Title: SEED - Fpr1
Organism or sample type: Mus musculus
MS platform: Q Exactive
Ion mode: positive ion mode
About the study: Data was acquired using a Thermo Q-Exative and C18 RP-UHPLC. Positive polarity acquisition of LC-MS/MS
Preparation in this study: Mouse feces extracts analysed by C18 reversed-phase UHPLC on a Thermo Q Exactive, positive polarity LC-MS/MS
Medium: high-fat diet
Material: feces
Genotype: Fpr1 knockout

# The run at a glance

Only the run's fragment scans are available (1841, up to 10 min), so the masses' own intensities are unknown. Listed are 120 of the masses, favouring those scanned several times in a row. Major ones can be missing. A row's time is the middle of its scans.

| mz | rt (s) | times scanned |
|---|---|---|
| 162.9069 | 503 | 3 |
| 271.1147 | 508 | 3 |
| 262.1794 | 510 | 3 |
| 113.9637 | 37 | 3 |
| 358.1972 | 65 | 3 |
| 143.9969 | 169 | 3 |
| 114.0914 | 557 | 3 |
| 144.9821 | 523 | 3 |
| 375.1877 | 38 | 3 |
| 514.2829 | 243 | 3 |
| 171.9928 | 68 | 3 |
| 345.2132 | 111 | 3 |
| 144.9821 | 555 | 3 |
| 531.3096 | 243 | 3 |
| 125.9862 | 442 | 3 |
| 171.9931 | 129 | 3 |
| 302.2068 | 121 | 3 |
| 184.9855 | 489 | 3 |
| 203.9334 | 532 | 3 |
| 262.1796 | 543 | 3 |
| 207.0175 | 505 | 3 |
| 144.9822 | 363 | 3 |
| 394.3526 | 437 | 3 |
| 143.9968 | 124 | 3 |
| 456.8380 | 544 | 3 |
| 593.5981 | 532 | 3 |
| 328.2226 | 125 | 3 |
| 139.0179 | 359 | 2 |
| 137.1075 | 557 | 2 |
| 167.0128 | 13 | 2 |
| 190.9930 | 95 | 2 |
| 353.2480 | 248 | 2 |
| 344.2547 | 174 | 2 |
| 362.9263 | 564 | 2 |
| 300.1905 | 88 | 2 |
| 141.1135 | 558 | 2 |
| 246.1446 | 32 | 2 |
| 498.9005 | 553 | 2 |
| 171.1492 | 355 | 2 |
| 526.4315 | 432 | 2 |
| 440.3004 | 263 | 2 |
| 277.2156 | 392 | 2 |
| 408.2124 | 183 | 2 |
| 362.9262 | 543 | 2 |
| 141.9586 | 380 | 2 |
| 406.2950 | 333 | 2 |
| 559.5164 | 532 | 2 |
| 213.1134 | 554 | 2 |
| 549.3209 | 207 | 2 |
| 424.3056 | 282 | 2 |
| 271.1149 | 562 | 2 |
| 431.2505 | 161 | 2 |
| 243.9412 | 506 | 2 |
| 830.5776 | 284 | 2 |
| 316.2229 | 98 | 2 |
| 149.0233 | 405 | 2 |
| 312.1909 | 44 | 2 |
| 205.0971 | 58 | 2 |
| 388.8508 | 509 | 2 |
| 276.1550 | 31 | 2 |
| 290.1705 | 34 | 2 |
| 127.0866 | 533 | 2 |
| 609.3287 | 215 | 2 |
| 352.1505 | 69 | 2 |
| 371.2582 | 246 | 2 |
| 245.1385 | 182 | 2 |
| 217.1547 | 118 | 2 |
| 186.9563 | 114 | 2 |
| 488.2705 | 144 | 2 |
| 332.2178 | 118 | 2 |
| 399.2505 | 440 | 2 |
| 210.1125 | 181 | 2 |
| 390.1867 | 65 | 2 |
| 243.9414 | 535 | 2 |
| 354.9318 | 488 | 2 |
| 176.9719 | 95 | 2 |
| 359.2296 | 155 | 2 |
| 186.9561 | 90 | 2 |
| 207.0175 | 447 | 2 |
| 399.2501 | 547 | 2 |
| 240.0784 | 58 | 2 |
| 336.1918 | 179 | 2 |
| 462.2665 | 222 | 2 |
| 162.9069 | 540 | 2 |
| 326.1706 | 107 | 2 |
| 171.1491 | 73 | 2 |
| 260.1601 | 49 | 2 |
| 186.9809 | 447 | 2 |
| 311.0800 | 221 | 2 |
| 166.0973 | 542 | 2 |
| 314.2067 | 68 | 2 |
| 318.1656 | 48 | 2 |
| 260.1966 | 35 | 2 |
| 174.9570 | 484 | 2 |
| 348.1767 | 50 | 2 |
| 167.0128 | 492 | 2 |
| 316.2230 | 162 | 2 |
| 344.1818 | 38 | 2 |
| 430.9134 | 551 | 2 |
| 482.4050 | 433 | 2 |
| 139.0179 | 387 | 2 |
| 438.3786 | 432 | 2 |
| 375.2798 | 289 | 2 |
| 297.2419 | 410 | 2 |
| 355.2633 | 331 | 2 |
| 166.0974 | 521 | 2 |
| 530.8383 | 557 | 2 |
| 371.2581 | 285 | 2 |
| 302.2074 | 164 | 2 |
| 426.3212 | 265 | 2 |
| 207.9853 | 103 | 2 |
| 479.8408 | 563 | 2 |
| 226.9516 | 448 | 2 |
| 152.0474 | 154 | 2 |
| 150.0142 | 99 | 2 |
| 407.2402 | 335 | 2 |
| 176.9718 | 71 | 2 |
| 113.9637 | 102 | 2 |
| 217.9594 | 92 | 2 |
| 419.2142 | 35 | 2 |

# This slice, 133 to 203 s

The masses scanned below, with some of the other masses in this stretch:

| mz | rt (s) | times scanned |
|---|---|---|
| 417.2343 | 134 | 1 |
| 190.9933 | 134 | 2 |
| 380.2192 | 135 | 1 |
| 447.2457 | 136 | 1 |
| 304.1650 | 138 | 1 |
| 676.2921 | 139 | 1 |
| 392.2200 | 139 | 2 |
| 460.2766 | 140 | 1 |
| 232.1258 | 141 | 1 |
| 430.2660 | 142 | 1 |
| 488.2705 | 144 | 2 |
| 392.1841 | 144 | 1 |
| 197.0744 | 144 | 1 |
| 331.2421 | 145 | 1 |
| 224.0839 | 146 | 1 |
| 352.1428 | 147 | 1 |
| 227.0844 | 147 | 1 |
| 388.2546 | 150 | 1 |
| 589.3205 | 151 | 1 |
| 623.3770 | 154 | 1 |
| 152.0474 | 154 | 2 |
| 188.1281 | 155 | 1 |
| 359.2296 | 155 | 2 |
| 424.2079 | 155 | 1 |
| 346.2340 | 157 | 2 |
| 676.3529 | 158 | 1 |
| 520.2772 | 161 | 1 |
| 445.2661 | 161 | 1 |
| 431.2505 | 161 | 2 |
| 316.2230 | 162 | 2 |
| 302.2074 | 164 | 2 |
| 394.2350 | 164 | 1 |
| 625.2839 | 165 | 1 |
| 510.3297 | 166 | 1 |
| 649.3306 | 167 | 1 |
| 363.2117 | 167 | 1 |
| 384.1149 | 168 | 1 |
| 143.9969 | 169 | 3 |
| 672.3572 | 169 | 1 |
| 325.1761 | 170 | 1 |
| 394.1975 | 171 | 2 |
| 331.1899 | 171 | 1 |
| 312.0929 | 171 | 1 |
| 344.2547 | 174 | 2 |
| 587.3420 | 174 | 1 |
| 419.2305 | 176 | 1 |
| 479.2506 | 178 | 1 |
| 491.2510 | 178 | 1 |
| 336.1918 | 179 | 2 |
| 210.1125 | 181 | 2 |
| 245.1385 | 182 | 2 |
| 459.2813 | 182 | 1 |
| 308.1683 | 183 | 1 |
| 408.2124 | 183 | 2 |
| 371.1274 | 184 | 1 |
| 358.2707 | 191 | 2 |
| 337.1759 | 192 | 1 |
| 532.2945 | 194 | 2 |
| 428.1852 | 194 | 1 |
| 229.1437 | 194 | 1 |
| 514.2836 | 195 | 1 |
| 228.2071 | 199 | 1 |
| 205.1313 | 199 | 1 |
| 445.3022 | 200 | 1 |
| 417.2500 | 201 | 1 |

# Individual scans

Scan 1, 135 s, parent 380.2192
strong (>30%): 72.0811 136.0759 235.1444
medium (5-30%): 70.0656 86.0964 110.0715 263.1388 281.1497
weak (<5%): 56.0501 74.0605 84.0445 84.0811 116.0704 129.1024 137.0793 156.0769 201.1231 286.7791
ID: [M+H]+ of C19H29N3O5; a weak lead is Tyr-Val-Val, CC(C)C(NC(=O)C(NC(=O)C(N)Cc1ccc(O)cc1)C(C)C)C(=O)O or something close to it.
Annotated peaks: m/z 70.0656 C4H8N+; m/z 72.0811 C4H10N+; m/z 84.0445 C4H6NO+; m/z 86.0964 C5H12N+; m/z 110.0715 C5H8N3+; m/z 116.0704 C5H10NO2+; m/z 136.0759 C8H10NO+; m/z 235.1444 C13H19N2O2+ loss of C6H11NO3; m/z 263.1388 C14H19N2O3+ loss of C5H11NO2; m/z 281.1497 C14H21N2O4+ loss of C5H9NO
Structure candidates for C19H29N3O5 [M+H]+, most likely first: Tyr-Val-Val, CC(C)C(NC(=O)C(NC(=O)C(N)Cc1ccc(O)cc1)C(C)C)C(=O)O (35%); none of these (65%)

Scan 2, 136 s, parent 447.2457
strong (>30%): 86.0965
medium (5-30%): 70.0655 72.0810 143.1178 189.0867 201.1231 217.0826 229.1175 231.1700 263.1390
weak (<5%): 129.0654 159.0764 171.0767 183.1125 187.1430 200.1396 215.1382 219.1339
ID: Ion C19H35N4O8+, likely [M+H]+ of C19H34N4O8; structure open.
Annotated peaks: m/z 70.0655 C4H8N+; m/z 72.0810 C4H10N+; m/z 86.0965 C5H12N+; m/z 143.1178 C7H15N2O+; m/z 189.0867 C7H13N2O4+; m/z 200.1396 C9H18N3O2+; m/z 201.1231 C9H17N2O3+; m/z 217.0826 C8H13N2O5+; m/z 219.1339 C9H19N2O4+; m/z 229.1175 C10H17N2O4+; m/z 231.1700 C11H23N2O3+

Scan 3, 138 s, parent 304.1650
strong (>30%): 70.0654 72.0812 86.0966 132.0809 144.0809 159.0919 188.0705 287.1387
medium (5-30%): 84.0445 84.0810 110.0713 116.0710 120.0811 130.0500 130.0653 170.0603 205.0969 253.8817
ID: Likely Val-trp, CC(C)C(N)C(=O)NC(Cc1c[nH]c2ccccc12)C(=O)O or a close isomer (C16H21N3O3, [M+H]+). Class: Carboxylic acids and derivatives.
Annotated peaks: m/z 70.0654 C4H8N+; m/z 72.0812 C4H10N+; m/z 84.0445 C4H6NO+; m/z 84.0810 C5H10N+; m/z 86.0966 C5H12N+; m/z 110.0713 C5H8N3+ loss of C11H14O3; m/z 116.0710 C5H10NO2+ loss of C11H12N2O; m/z 120.0811 C8H10N+ loss of C8H12N2O3; m/z 130.0500 C5H8NO3+ loss of C11H14N2; m/z 130.0653 C9H8N+ loss of C7H14N2O3; m/z 132.0809 C9H10N+ loss of C7H12N2O3; m/z 144.0809 C10H10N+ loss of C6H12N2O3; m/z 159.0919 C10H11N2+ loss of C6H11NO3; m/z 170.0603 C11H8NO+ loss of C5H14N2O2; m/z 188.0705 C11H10NO2+ loss of C5H12N2O; m/z 205.0969 C11H13N2O2+ loss of C5H9NO; m/z 287.1387 C16H19N2O3+ loss of NH3

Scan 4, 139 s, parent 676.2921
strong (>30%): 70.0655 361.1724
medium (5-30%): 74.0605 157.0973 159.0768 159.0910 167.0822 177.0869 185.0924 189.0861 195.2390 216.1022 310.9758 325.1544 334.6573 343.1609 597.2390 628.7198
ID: Ion C30H42N7O11+, likely [M+H]+ of C30H41N7O11; structure open. Class: Polypeptides.
Annotated peaks: m/z 70.0655 C4H8N+; m/z 74.0605 C3H8NO+; m/z 157.0973 C7H13N2O2+; m/z 159.0768 C6H11N2O3+; m/z 159.0910 C10H11N2+; m/z 167.0822 C8H11N2O2+; m/z 177.0869 C6H13N2O4+; m/z 185.0924 C8H13N2O3+; m/z 216.1022 C13H14NO2+; m/z 325.1544 C19H21N2O3+; m/z 361.1724 C14H25N4O7+

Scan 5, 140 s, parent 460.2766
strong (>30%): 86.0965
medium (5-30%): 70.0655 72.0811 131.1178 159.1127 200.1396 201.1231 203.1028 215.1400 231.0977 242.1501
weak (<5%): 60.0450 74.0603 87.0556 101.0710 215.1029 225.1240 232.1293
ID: Ion C20H38N5O7+, likely [M+H]+ of C20H37N5O7; structure open. A better scan would help confirm this.
Annotated peaks: m/z 60.0450 C2H6NO+; m/z 70.0655 C4H8N+; m/z 72.0811 C4H10N+; m/z 74.0603 C3H8NO+; m/z 86.0965 C5H12N+; m/z 87.0556 C3H7N2O+; m/z 101.0710 C4H9N2O+; m/z 131.1178 C6H15N2O+; m/z 159.1127 C7H15N2O2+; m/z 200.1396 C9H18N3O2+; m/z 201.1231 C9H17N2O3+; m/z 203.1028 C8H15N2O4+; m/z 215.1029 C9H15N2O4+; m/z 215.1400 C10H19N2O3+; m/z 225.1240 C11H17N2O3+; m/z 231.0977 C9H15N2O5+; m/z 232.1293 C9H18N3O4+; m/z 242.1501 C11H20N3O3+

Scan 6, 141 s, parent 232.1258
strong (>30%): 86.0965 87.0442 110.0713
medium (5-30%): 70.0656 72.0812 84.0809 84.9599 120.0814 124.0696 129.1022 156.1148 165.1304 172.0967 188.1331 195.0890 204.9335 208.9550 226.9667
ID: Low-mass fragments fit 72.0812 C4H10N+.

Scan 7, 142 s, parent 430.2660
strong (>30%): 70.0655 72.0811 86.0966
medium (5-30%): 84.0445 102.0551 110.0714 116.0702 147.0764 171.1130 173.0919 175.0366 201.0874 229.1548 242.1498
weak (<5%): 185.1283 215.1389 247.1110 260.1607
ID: Tentative composition C19H36N5O6+.
Annotated peaks: m/z 70.0655 C4H8N+; m/z 72.0811 C4H10N+; m/z 84.0445 C4H6NO+; m/z 86.0966 C5H12N+; m/z 102.0551 C4H8NO2+; m/z 110.0714 C5H8N3+; m/z 116.0702 C5H10NO2+; m/z 147.0764 C5H11N2O3+; m/z 171.1130 C8H15N2O2+; m/z 173.0919 C7H13N2O3+; m/z 185.1283 C9H17N2O2+; m/z 201.0874 C8H13N2O4+; m/z 215.1389 C10H19N2O3+; m/z 229.1548 C11H21N2O3+; m/z 242.1498 C11H20N3O3+ loss of C8H16N2O3; m/z 260.1607 C11H22N3O4+ loss of C8H14N2O2

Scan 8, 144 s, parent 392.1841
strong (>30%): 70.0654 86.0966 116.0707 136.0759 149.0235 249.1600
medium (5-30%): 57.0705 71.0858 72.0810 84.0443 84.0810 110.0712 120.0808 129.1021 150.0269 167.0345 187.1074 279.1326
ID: Tentative composition C16H30N3O6S+.
Annotated peaks: m/z 57.0705 C4H9+; m/z 70.0654 C4H8N+; m/z 71.0858 C5H11+; m/z 72.0810 C4H10N+; m/z 84.0443 C4H6NO+; m/z 84.0810 C5H10N+; m/z 86.0966 C5H12N+; m/z 110.0712 C5H8N3+; m/z 116.0707 C5H10NO2+; m/z 120.0808 C8H10N+; m/z 129.1021 C6H13N2O+; m/z 136.0759 C8H10NO+; m/z 149.0235 C8H5O3+; m/z 167.0345 C8H7O4+; m/z 187.1074 C8H15N2O3+; m/z 249.1600 C14H21N2O2+

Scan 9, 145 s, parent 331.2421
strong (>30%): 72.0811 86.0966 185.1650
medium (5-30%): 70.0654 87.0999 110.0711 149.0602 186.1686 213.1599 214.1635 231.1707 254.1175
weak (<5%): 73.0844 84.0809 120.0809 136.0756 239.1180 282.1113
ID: [M+H]+ of C16H31N3O4; a weak lead is Val-Val-Ile, CCC(C)C(NC(=O)C(NC(=O)C(N)C(C)C)C(C)C)C(=O)O or something close to it. The selected precursor is its M+1 isotope peak.

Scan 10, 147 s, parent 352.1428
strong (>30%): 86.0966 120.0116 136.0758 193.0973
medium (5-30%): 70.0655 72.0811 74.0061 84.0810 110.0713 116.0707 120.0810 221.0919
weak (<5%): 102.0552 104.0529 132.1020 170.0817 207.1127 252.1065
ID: Tentative composition C14H26NO7S+.
Annotated peaks: m/z 70.0655 C4H8N+; m/z 72.0811 C4H10N+; m/z 74.0061 C2H4NS+; m/z 84.0810 C5H10N+; m/z 86.0966 C5H12N+; m/z 102.0552 C4H8NO2+; m/z 104.0529 C4H10NS+; m/z 116.0707 C5H10NO2+; m/z 120.0116 C3H6NO2S+; m/z 120.0810 C8H10N+; m/z 132.1020 C6H14NO2+; m/z 136.0758 C8H10NO+; m/z 170.0817 C8H12NO3+ loss of C6H14O4S

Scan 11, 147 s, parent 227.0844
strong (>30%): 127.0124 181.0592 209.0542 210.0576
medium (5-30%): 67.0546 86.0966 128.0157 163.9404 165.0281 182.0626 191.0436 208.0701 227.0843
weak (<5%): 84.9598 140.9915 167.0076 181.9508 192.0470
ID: Low-mass fragments fit 86.0966 C5H12N+, 67.0546 C5H7+.

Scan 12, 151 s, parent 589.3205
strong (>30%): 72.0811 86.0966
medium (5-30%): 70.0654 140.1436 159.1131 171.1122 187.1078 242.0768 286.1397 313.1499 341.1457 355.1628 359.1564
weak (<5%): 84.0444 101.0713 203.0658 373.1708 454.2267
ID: Low-mass fragments fit 159.1131 C7H15N2O2+, 140.1436 C9H18N+, 86.0966 C5H12N+, 72.0811 C4H10N+, 70.0654 C4H8N+.

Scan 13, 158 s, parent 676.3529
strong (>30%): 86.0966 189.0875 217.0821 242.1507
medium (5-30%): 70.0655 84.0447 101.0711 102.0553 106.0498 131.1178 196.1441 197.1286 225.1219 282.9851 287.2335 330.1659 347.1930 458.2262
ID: Low-mass fragments fit 131.1178 C6H15N2O+, 106.0498 C3H8NO3+, 102.0553 C4H8NO2+, 101.0711 C4H9N2O+, 86.0966 C5H12N+, 84.0447 C4H6NO+, 70.0655 C4H8N+.

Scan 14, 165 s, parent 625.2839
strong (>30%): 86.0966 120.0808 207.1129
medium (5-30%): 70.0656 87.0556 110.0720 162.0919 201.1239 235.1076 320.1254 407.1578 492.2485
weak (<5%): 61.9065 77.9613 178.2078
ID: Low-mass fragments fit 120.0808 C8H10N+, 87.0556 C3H7N2O+, 86.0966 C5H12N+, 70.0656 C4H8N+.

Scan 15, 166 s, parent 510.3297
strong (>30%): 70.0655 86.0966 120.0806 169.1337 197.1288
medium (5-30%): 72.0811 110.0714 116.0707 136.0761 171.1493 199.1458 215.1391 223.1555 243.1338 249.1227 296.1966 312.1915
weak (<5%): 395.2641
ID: Likely CC(C)C(N)C(=O)NC(C(=O)N1CCCC1C(=O)NC(C(=O)N1CCCC1C(=O)O)C(C)C)C(C)C or a close isomer (C25H43N5O6, [M+H]+). Class: Polypeptides.
Annotated peaks: m/z 70.0655 C4H8N+; m/z 72.0811 C4H10N+; m/z 86.0966 C5H12N+; m/z 110.0714 C5H8N3+; m/z 116.0707 C5H10NO2+; m/z 120.0806 C8H10N+; m/z 136.0761 C8H10NO+; m/z 169.1337 C9H17N2O+; m/z 171.1493 C9H19N2O+; m/z 197.1288 C10H17N2O2+; m/z 215.1391 C10H19N2O3+; m/z 223.1555 C11H19N4O+; m/z 243.1338 C11H19N2O4+; m/z 249.1227 C13H17N2O3+; m/z 296.1966 C15H26N3O3+; m/z 312.1915 C15H26N3O4+ loss of C10H18N2O2; m/z 395.2641 C20H35N4O4+ loss of C5H9NO2

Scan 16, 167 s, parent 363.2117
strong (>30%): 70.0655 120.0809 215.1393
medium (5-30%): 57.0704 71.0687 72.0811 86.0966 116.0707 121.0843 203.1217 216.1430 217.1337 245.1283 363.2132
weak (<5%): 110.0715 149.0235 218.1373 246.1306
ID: Low-mass fragments fit 120.0809 C8H10N+, 116.0707 C5H10NO2+, 86.0966 C5H12N+, 72.0811 C4H10N+, 70.0655 C4H8N+, 57.0704 C4H9+. Formula candidates: C16H31N2O7+, score 0.11.

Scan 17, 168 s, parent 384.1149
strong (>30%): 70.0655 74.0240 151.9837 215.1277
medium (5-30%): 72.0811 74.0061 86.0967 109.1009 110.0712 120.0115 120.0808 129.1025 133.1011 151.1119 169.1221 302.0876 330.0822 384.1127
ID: Low-mass fragments fit 169.1221 C10H17O2+, 151.1119 C10H15O+, 133.1011 C10H13+, 129.1025 C6H13N2O+, 120.0808 C8H10N+, 110.0712 C5H8N3+, 109.1009 C8H13+, 86.0967 C5H12N+, 74.0240 C2H4NO2+, 72.0811 C4H10N+, 70.0655 C4H8N+. Formula candidates: C14H26NO7S2+, score 0.22.

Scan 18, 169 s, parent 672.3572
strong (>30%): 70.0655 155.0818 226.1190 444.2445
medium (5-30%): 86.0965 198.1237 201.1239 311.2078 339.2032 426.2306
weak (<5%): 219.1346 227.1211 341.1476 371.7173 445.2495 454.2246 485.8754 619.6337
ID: Tentative composition C29H50N7O11+.
Annotated peaks: m/z 70.0655 C4H8N+; m/z 86.0965 C5H12N+; m/z 155.0818 C7H11N2O2+; m/z 198.1237 C9H16N3O2+; m/z 201.1239 C9H17N2O3+; m/z 226.1190 C10H16N3O3+; m/z 339.2032 C16H27N4O4+; m/z 426.2306 C14H32N7O8+; m/z 454.2246 C15H32N7O9+

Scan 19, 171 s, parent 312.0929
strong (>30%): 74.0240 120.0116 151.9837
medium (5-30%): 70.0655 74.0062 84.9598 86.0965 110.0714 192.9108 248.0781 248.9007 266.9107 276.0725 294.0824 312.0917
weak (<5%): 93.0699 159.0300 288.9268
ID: Formula candidates: C11H22NO5S2+, score 0.74. The first would be C11H21NO5S2 as [M+H]+. If C11H22NO5S2+: assigned ions: 294.0824 C11H20NO4S2+, 276.0725 C11H18NO3S2+, 248.0781 C10H18NO2S2+, 151.9837 C3H6NO2S2+, 120.0116 C3H6NO2S+, 86.0965 C5H12N+, 74.0240 C2H4NO2+, 74.0062 C2H4NS+, 70.0655 C4H8N+.

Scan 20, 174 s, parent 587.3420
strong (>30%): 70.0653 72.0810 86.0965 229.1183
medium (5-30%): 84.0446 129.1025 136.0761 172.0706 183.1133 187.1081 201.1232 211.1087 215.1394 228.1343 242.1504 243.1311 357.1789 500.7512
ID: Tentative composition C26H47N6O9+.
Annotated peaks: m/z 70.0653 C4H8N+; m/z 72.0810 C4H10N+; m/z 84.0446 C4H6NO+; m/z 86.0965 C5H12N+; m/z 129.1025 C6H13N2O+; m/z 136.0761 C8H10NO+; m/z 183.1133 C9H15N2O2+; m/z 187.1081 C8H15N2O3+; m/z 201.1232 C9H17N2O3+; m/z 211.1087 C10H15N2O3+; m/z 215.1394 C10H19N2O3+; m/z 228.1343 C10H18N3O3+; m/z 229.1183 C10H17N2O4+; m/z 242.1504 C11H20N3O3+

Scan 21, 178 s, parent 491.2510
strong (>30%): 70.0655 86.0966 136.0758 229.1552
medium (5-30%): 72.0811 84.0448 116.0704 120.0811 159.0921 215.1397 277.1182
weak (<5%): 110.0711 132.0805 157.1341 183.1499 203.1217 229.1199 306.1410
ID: Low-mass fragments fit 159.0921 C10H11N2+, 136.0758 C8H10NO+, 120.0811 C8H10N+, 116.0704 C5H10NO2+, 86.0966 C5H12N+, 84.0448 C4H6NO+, 72.0811 C4H10N+, 70.0655 C4H8N+.

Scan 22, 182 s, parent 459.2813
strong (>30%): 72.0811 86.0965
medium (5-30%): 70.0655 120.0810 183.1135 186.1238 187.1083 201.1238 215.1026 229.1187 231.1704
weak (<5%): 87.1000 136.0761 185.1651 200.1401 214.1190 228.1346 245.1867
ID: [M+H]+ of C21H38N4O7; a weak lead is CCC(C)C(N)C(=O)NC(CC(C)C)C(=O)NC(CC(=O)O)C(=O)NC(C(=O)O)C(C)C or something close to it. Class: Polypeptides.
Annotated peaks: m/z 70.0655 C4H8N+; m/z 72.0811 C4H10N+; m/z 86.0965 C5H12N+; m/z 120.0810 C8H10N+; m/z 183.1135 C9H15N2O2+; m/z 185.1651 C10H21N2O+; m/z 186.1238 C8H16N3O2+; m/z 187.1083 C8H15N2O3+; m/z 200.1401 C9H18N3O2+; m/z 201.1238 C9H17N2O3+; m/z 214.1190 C9H16N3O3+; m/z 215.1026 C9H15N2O4+; m/z 229.1187 C10H17N2O4+; m/z 231.1704 C11H23N2O3+; m/z 245.1867 C12H25N2O3+

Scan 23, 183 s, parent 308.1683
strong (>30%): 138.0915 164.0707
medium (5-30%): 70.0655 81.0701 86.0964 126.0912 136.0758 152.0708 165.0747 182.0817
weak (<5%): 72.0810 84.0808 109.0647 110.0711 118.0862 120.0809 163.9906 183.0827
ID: Tentative composition C16H23N2O4+. The selected precursor is its M+1 isotope peak.

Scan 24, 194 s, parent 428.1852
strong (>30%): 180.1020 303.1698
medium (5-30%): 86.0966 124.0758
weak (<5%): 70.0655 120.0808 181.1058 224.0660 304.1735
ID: Low-mass fragments fit 124.0758 C7H10NO+, 86.0966 C5H12N+. Formula candidates: C19H30N3O6S+, score 0.40.

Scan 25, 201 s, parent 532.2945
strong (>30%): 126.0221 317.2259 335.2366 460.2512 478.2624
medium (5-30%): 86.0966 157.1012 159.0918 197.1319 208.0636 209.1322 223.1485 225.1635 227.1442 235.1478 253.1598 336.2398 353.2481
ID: Ion C26H46NO8S+, likely [M+H]+ of C26H45NO8S; structure open. Class: Steroids and steroid derivatives.
Annotated peaks: m/z 86.0966 C5H12N+; m/z 126.0221 C2H8NO3S+; m/z 157.1012 C12H13+; m/z 197.1319 C15H17+; m/z 208.0636 C7H14NO4S+; m/z 209.1322 C16H17+; m/z 223.1485 C17H19+; m/z 225.1635 C17H21+; m/z 235.1478 C18H19+; m/z 253.1598 C18H21O+; m/z 317.2259 C24H29+; m/z 335.2366 C24H31O+; m/z 353.2481 C24H33O2+; m/z 460.2512 C26H38NO4S+; m/z 478.2624 C26H40NO5S+ loss of 3 H2O
Structure candidates for C26H45NO8S [M+H]+, most likely first: CC(CCC(=O)NCCS(=O)(=O)O)C1CCC2(O)C3C(O)CC4CC(O)CC(O)C4(C)C3CCC12C (4%); CC(CCC(=O)NCCS(=O)(=O)O)C1CCC2C3C(O)C(O)C4CC(O)CCC4(C)C3CC(O)C12C (in silico) (3%); CC(CCC(=O)NCCS(=O)(=O)O)C1CCC2C3C(O)CC4CC(O)CC(O)C4(C)C3CC(O)C12C (in silico) (3%); none of these (90%)

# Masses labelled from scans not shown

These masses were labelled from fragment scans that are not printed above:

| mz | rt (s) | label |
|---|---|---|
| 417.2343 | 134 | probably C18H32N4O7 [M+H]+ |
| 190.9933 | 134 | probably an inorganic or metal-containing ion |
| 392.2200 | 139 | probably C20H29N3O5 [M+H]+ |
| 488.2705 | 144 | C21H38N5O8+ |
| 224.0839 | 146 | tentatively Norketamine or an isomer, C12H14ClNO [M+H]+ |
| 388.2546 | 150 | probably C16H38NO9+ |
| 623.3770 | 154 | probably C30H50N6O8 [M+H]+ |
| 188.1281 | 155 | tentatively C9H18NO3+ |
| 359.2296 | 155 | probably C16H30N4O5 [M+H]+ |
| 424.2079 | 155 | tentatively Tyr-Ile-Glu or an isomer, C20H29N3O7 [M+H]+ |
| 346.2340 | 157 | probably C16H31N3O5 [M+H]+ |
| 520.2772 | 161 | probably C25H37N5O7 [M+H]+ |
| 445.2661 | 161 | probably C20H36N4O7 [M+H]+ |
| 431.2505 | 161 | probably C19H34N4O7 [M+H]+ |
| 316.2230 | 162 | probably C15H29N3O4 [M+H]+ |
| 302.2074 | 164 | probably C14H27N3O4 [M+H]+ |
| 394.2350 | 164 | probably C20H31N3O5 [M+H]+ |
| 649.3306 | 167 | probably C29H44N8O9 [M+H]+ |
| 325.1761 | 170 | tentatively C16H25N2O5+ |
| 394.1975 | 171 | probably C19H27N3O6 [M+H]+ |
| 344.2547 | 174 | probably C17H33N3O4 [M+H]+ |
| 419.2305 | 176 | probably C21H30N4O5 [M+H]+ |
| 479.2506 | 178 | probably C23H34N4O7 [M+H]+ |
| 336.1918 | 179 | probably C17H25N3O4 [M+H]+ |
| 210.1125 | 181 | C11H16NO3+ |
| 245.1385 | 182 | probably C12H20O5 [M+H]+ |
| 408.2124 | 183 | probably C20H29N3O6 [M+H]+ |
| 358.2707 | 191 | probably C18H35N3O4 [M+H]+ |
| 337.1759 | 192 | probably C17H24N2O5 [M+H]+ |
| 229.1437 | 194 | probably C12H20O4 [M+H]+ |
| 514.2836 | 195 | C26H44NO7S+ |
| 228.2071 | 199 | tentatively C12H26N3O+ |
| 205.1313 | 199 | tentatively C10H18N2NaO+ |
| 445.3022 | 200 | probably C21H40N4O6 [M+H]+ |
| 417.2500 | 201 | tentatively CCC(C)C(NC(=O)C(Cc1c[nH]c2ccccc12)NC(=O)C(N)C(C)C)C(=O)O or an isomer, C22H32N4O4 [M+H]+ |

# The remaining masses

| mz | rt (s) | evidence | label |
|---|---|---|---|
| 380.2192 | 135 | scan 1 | tentatively Tyr-Val-Val or an isomer, C19H29N3O5 [M+H]+ |
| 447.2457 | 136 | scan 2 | probably C19H34N4O8 [M+H]+ |
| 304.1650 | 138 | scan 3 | likely Val-trp or an isomer, C16H21N3O3 [M+H]+ |
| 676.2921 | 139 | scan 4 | probably C30H41N7O11 [M+H]+ |
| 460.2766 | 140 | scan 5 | probably C20H37N5O7 [M+H]+ |
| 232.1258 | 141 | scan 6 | unknown |
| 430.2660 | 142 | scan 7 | tentatively C19H36N5O6+ |
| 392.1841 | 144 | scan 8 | tentatively C16H30N3O6S+ |
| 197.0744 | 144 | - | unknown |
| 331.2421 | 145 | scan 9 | perhaps an isotope peak of C16H32N3O4+ |
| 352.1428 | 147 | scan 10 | tentatively C14H26NO7S+ |
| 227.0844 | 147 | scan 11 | unknown |
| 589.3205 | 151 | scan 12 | unknown |
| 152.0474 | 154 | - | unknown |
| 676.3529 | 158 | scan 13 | unknown |
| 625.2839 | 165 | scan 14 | unknown |
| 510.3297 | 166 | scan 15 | likely CC(C)C(N)C(=O)NC(C(=O)N1CCCC1C(=O)NC(C(=O)N1CCCC1C(=O)O)C(C)C)C(C)C or an isomer, C25H43N5O6 [M+H]+ |
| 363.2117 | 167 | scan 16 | unknown |
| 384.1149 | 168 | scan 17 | unknown |
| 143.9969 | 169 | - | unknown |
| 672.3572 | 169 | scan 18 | tentatively C29H50N7O11+ |
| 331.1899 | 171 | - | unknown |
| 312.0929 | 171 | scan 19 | unknown |
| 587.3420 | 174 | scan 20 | tentatively C26H47N6O9+ |
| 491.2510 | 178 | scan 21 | unknown |
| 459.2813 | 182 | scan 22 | tentatively CCC(C)C(N)C(=O)NC(CC(C)C)C(=O)NC(CC(=O)O)C(=O)NC(C(=O)O)C(C)C or an isomer, C21H38N4O7 [M+H]+ |
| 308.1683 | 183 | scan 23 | perhaps an isotope peak of C16H23N2O4+ |
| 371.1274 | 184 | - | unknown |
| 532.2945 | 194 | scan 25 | probably C26H45NO8S [M+H]+ |
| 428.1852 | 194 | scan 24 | unknown |